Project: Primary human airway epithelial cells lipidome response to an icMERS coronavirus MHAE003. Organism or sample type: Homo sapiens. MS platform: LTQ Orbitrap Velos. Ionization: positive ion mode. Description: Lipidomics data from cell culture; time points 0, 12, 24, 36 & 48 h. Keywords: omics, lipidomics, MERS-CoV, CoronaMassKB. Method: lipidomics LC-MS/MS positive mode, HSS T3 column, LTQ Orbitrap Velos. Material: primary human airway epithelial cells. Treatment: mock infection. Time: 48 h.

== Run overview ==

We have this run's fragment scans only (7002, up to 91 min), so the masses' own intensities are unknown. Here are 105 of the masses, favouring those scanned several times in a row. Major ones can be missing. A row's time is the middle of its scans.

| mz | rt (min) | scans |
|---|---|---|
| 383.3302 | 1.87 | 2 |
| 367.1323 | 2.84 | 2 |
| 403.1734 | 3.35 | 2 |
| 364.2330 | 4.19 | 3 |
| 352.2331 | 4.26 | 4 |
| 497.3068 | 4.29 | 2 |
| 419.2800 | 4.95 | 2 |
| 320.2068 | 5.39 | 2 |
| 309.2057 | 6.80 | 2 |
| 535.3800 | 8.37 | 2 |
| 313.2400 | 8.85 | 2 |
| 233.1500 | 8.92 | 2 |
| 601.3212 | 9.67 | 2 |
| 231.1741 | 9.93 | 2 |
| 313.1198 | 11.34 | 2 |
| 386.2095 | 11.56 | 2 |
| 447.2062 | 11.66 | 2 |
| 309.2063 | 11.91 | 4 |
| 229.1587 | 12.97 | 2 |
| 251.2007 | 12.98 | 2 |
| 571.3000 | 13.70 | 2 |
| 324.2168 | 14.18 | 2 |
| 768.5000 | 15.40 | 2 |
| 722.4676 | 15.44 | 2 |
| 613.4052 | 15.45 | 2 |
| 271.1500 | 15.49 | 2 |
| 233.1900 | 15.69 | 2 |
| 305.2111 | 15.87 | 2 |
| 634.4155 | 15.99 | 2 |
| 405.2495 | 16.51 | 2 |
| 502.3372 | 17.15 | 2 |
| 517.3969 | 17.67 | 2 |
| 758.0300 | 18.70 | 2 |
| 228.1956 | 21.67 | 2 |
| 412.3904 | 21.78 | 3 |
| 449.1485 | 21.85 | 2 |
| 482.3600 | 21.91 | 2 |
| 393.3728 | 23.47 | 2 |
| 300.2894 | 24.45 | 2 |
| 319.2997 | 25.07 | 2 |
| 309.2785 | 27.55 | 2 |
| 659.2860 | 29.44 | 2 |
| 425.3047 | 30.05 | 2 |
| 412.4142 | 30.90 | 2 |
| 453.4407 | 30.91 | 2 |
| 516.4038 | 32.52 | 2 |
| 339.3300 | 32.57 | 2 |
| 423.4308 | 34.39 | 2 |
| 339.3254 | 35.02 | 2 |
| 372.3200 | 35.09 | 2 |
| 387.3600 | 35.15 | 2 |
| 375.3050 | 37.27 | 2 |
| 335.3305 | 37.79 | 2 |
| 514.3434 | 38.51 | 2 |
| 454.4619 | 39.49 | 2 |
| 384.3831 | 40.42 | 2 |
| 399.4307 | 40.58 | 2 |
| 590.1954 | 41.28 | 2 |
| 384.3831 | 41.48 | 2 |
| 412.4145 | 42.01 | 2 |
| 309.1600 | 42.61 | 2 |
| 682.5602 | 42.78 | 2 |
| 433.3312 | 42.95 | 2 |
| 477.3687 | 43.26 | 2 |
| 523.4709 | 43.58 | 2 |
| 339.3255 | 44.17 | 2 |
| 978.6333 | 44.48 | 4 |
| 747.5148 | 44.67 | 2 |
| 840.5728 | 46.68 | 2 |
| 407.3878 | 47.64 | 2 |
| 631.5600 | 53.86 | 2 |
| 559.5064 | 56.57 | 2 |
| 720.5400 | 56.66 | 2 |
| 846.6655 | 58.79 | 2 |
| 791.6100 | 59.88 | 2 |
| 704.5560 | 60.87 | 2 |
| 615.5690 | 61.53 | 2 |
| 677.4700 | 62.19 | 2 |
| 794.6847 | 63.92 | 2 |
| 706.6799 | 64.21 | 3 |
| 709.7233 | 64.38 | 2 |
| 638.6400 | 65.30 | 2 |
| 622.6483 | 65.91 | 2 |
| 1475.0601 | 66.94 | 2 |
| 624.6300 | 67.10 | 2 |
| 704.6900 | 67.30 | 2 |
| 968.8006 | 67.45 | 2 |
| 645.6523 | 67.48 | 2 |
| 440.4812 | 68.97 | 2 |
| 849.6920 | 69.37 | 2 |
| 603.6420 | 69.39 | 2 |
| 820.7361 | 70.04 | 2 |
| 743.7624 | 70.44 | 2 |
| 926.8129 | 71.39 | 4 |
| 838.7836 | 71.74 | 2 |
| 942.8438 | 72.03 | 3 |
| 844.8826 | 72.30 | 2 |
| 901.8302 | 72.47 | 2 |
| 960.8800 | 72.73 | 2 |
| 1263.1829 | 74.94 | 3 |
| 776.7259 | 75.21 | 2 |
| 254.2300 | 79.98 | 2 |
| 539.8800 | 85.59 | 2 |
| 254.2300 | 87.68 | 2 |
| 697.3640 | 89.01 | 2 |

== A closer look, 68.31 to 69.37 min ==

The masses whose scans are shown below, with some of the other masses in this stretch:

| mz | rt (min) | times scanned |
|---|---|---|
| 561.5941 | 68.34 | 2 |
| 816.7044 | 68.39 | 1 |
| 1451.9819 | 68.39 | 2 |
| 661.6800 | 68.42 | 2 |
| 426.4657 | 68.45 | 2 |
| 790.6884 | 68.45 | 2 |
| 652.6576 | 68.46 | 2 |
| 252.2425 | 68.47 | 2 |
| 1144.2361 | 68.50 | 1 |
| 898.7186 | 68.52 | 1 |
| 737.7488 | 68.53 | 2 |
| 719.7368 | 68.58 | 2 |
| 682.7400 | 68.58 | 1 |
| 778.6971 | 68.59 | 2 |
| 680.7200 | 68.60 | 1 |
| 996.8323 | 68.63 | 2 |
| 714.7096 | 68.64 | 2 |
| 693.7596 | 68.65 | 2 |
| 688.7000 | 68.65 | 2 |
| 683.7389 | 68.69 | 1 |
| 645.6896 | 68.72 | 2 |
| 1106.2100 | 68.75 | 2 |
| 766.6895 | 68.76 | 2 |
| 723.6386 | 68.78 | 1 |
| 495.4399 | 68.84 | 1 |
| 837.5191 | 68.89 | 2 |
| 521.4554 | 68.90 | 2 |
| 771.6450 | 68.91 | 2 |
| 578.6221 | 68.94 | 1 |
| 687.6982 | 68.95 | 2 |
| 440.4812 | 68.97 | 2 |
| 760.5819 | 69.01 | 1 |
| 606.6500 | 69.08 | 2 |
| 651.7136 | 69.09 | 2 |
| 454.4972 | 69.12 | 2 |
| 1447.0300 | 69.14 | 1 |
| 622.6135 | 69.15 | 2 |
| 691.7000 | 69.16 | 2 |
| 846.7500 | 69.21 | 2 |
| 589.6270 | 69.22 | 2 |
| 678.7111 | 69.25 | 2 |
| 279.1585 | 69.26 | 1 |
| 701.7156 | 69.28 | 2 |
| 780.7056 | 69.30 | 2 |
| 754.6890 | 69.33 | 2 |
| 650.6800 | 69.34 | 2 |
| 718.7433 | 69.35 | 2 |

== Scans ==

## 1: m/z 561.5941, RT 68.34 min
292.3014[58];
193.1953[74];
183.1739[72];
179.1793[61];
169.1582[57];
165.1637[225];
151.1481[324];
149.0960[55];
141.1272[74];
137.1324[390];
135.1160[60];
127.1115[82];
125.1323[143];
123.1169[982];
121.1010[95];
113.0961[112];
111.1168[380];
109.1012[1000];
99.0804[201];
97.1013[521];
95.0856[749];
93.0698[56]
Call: Assigned product ions: 123.1169 C9H15+, 109.1012 C8H13+, 97.1013 C7H13+, 95.0856 C7H11+. Best ion formula, uncertain: C39H77O+.
Chance of each structure for C39H76O [M+H]+: nonatriacont-30-en-2-one, CCCCCCCCC=CCCCCCCCCCCCCCCCCCCCCCCCCCCCC(C)=O, p=0.35; none of these, p=0.65

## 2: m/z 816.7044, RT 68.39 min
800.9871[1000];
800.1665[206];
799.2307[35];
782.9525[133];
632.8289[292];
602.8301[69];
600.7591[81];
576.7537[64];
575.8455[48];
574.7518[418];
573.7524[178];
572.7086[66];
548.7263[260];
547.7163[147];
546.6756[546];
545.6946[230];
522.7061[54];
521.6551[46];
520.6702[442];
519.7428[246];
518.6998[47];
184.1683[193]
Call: Best ion formula, uncertain: C51H94NO6+. This scan alone may not settle the call. Some main peaks are unassigned, so the spectrum may be mixed.

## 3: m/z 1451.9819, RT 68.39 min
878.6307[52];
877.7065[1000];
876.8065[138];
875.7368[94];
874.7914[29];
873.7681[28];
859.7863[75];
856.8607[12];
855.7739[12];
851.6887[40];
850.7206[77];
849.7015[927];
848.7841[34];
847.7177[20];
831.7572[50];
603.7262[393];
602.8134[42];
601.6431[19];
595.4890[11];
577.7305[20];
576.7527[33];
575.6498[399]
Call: Best ion formula, uncertain: C79H146NaO17P2+. This scan alone may not settle the call. Some main peaks are unassigned, so the spectrum may be mixed.

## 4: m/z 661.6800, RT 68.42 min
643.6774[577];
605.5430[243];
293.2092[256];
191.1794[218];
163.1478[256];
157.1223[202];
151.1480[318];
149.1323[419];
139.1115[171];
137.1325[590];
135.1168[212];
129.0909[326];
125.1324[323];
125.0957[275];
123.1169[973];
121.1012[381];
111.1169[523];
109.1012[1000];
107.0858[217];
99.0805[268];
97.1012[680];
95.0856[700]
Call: By mass alone: 137.1325 C10H17+, 123.1169 C9H15+, 109.1012 C8H13+, 97.1012 C7H13+, 95.0856 C7H11+. Ranked ion formulas (unconfirmed): C45H89O2+, score 0.38.

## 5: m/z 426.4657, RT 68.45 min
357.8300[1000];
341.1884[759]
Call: Ion formula C28H60NO+; adduct and structure open. This scan alone may not settle the call.

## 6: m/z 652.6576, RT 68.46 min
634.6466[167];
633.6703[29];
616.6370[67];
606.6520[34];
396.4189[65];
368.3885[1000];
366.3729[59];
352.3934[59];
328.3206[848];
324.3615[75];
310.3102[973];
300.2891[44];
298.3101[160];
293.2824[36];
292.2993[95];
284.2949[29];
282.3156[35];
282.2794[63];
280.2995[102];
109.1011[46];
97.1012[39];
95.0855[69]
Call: Losses from the precursor: H2O to 634.6466. Likely the lipid Cer 42:0;O2 (C42H85NO3, [M+H]+).

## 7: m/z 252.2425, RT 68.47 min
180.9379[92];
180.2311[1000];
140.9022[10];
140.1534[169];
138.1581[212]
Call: Ion formula C15H30N3+; adduct and structure open. This scan alone may not settle the call. Some main peaks are unassigned, so the spectrum may be mixed.

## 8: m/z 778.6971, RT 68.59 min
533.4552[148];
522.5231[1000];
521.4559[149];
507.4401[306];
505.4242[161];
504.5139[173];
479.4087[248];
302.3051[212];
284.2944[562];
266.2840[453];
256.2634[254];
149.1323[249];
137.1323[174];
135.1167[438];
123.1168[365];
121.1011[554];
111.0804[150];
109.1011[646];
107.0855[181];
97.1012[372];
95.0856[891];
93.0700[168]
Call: Fragment formulas: 522.5231 C34H68NO2+, 284.2944 C18H38NO+, 266.2840 C18H36N+, 121.1011 C9H13+, 109.1011 C8H13+, 95.0856 C7H11+. Best ion formula, uncertain: C48H92NO6+. Class: Glycerolipids.

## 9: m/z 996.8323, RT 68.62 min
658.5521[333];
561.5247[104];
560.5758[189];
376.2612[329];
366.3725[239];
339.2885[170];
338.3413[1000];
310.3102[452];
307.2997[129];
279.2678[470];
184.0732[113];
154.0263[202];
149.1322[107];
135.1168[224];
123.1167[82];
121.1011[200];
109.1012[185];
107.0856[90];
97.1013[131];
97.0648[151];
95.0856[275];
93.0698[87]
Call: Fragment formulas: 338.3413 C22H44NO+, 279.2678 C19H35O+. Ion C59H115NO8P+, likely [M+H]+ of C59H114NO8P; structure open.
Chance of each structure for C59H114NO8P [M+H]+: CCCCCCCCC=CCCCCCCCC(=O)OC(COC=CCCCCCCCCCCCCCCCC)COP(=O)(O)OCCNC(=O)CCCCCCCCCCCCCCCCC, p=0.21; none of these, p=0.79

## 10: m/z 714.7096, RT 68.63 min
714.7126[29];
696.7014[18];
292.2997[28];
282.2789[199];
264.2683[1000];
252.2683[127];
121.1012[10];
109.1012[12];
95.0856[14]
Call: Fragments: 282.2789 C18H36NO+, 264.2683 C18H34N+. Ion formula C48H92NO2+; adduct and structure open. Class: Sphingolipids.

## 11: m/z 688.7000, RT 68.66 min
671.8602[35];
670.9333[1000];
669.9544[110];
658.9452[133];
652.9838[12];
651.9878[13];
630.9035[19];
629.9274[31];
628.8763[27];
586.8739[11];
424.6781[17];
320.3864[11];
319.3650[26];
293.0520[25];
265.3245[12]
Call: Ion formula C46H90NO2+; adduct and structure open. This scan alone may not settle the call. Some main peaks are unassigned, so the spectrum may be mixed.

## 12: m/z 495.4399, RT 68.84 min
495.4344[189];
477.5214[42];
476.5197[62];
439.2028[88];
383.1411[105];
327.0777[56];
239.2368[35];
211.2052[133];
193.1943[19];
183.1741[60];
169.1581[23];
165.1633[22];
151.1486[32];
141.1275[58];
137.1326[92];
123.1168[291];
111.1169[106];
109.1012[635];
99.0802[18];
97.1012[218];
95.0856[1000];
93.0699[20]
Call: Assigned product ions: 211.2052 C14H27O+, 123.1168 C9H15+, 111.1169 C8H15+, 109.1012 C8H13+, 97.1012 C7H13+, 95.0856 C7H11+. Best ion formula, uncertain: C31H59O4+.

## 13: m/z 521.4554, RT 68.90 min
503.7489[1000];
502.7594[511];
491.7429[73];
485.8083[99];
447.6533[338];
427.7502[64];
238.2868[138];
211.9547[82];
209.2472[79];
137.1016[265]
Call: Ion formula C33H61O4+; adduct and structure open. This scan alone may not settle the call.

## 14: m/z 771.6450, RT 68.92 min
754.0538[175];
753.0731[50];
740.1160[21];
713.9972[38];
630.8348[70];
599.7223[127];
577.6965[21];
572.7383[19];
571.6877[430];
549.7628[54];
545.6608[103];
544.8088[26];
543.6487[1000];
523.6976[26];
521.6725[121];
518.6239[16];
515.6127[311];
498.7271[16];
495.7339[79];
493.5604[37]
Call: Ion formula C47H88NaO6+; adduct and structure open. This scan alone may not settle the call.

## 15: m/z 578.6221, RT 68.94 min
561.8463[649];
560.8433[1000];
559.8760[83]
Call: Best ion formula, uncertain: C39H80NO+.

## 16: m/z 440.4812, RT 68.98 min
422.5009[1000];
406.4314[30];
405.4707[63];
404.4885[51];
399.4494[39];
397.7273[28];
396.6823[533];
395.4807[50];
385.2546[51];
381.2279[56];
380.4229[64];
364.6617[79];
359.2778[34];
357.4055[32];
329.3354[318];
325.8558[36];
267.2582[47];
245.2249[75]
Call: Ion formula C29H62NO+; adduct and structure open. This scan alone may not settle the call. Some main peaks are unassigned, so the spectrum may be mixed.

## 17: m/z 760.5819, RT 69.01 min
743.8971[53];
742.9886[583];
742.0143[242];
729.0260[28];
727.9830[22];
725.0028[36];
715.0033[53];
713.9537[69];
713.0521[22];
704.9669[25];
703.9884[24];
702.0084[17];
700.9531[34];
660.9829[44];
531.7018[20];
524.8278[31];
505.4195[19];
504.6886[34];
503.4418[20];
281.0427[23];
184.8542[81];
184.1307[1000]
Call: Best ion formula, uncertain: C42H83NO8P+. This scan alone may not settle the call. Some main peaks are unassigned, so the spectrum may be mixed.

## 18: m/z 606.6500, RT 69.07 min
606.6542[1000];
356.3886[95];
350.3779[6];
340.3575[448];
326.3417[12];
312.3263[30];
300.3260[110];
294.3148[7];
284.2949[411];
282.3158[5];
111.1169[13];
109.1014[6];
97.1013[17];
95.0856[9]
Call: Assigned product ions: 340.3575 C22H46NO+, 284.2949 C18H38NO+. Best ion formula, uncertain: C41H84NO+.
Chance of each structure for C41H83NO [M+H]+: CCCCCCCCCCCCCCCCCCCCCC(=O)NCCCCCCCCCCCCCCCCCCC (in silico), p=0.07; CCCCCCCCCCCCCCCCCCCCCCCNC(=O)CCCCCCCCCCCCCCCCC (in silico), p=0.05; none of these, p=0.88

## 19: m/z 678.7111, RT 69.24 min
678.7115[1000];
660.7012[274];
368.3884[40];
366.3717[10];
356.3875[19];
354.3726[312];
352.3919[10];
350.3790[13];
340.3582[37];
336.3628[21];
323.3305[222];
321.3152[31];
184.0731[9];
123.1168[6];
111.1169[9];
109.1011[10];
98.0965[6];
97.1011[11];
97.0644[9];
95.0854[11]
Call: Fragments: 660.7012 C45H90NO+, 368.3884 C24H50NO+, 354.3726 C23H48NO+, 323.3305 C22H43O+. Ion formula C45H92NO2+; adduct and structure open.

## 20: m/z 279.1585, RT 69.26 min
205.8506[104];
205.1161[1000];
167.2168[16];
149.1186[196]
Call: Best ion formula, uncertain: C16H23O4+. Some main peaks are unassigned, so the spectrum may be mixed.

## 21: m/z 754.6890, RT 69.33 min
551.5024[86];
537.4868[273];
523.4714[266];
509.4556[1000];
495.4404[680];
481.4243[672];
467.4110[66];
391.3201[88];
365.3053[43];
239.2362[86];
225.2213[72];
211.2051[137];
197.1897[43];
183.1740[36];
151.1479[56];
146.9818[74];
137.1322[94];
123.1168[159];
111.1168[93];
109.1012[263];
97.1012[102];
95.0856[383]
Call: Assigned product ions: 509.4556 C32H61O4+, 495.4404 C31H59O4+, 481.4243 C30H57O4+. Level 3: TG 43:0 | C46H88O6 | [M+NH4]+.

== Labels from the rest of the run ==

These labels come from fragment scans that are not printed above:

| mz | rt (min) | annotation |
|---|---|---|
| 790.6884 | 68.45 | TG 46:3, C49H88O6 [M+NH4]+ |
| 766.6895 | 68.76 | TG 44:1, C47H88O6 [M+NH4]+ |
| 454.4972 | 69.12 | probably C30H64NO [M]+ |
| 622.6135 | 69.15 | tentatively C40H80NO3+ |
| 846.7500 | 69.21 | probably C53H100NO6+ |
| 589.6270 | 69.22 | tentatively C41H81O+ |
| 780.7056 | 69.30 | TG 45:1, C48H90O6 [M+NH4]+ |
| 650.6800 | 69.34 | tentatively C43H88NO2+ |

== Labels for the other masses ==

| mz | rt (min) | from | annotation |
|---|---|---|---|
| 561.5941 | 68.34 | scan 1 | tentatively C39H77O+ |
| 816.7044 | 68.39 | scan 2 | tentatively C51H94NO6+ (the spectrum may be mixed) |
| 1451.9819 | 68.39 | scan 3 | tentatively C79H146NaO17P2+ (the spectrum may be mixed) |
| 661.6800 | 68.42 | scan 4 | unknown |
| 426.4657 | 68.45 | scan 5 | probably C28H60NO+ |
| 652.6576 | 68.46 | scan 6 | likely Cer 42:0;O2, C42H85NO3 [M+H]+ |
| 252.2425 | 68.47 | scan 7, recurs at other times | probably C15H30N3+ (the spectrum may be mixed) (perhaps background, or a peak's tail) |
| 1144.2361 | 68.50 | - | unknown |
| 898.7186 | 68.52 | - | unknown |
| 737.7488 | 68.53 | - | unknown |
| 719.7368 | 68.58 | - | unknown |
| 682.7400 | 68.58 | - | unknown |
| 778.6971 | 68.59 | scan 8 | tentatively C48H92NO6+ |
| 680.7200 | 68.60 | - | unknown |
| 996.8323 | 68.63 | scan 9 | probably C59H114NO8P [M+H]+ |
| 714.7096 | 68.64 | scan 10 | C48H92NO2+ |
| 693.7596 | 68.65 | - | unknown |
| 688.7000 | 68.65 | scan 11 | probably C46H90NO2+ (the spectrum may be mixed) |
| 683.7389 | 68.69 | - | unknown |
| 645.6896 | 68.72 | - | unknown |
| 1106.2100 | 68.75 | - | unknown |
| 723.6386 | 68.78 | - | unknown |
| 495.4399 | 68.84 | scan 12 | tentatively C31H59O4+ |
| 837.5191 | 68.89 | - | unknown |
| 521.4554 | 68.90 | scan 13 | probably C33H61O4+ |
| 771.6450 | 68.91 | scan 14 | probably C47H88NaO6+ |
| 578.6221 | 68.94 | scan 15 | tentatively C39H80NO+ |
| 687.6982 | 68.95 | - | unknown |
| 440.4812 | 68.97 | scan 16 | probably C29H62NO+ (the spectrum may be mixed) |
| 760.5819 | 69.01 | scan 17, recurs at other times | tentatively C42H83NO8P+ (the spectrum may be mixed) (perhaps background, or a peak's tail) |
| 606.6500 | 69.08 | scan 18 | tentatively C41H84NO+ |
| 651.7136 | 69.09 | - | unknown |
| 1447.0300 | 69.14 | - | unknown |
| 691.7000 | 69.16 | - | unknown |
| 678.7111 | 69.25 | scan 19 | C45H92NO2+ |
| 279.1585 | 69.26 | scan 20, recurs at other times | tentatively C16H23O4+ (the spectrum may be mixed) (perhaps background, or a peak's tail) |
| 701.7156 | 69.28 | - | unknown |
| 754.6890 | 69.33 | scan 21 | TG 43:0, C46H88O6 [M+NH4]+ |
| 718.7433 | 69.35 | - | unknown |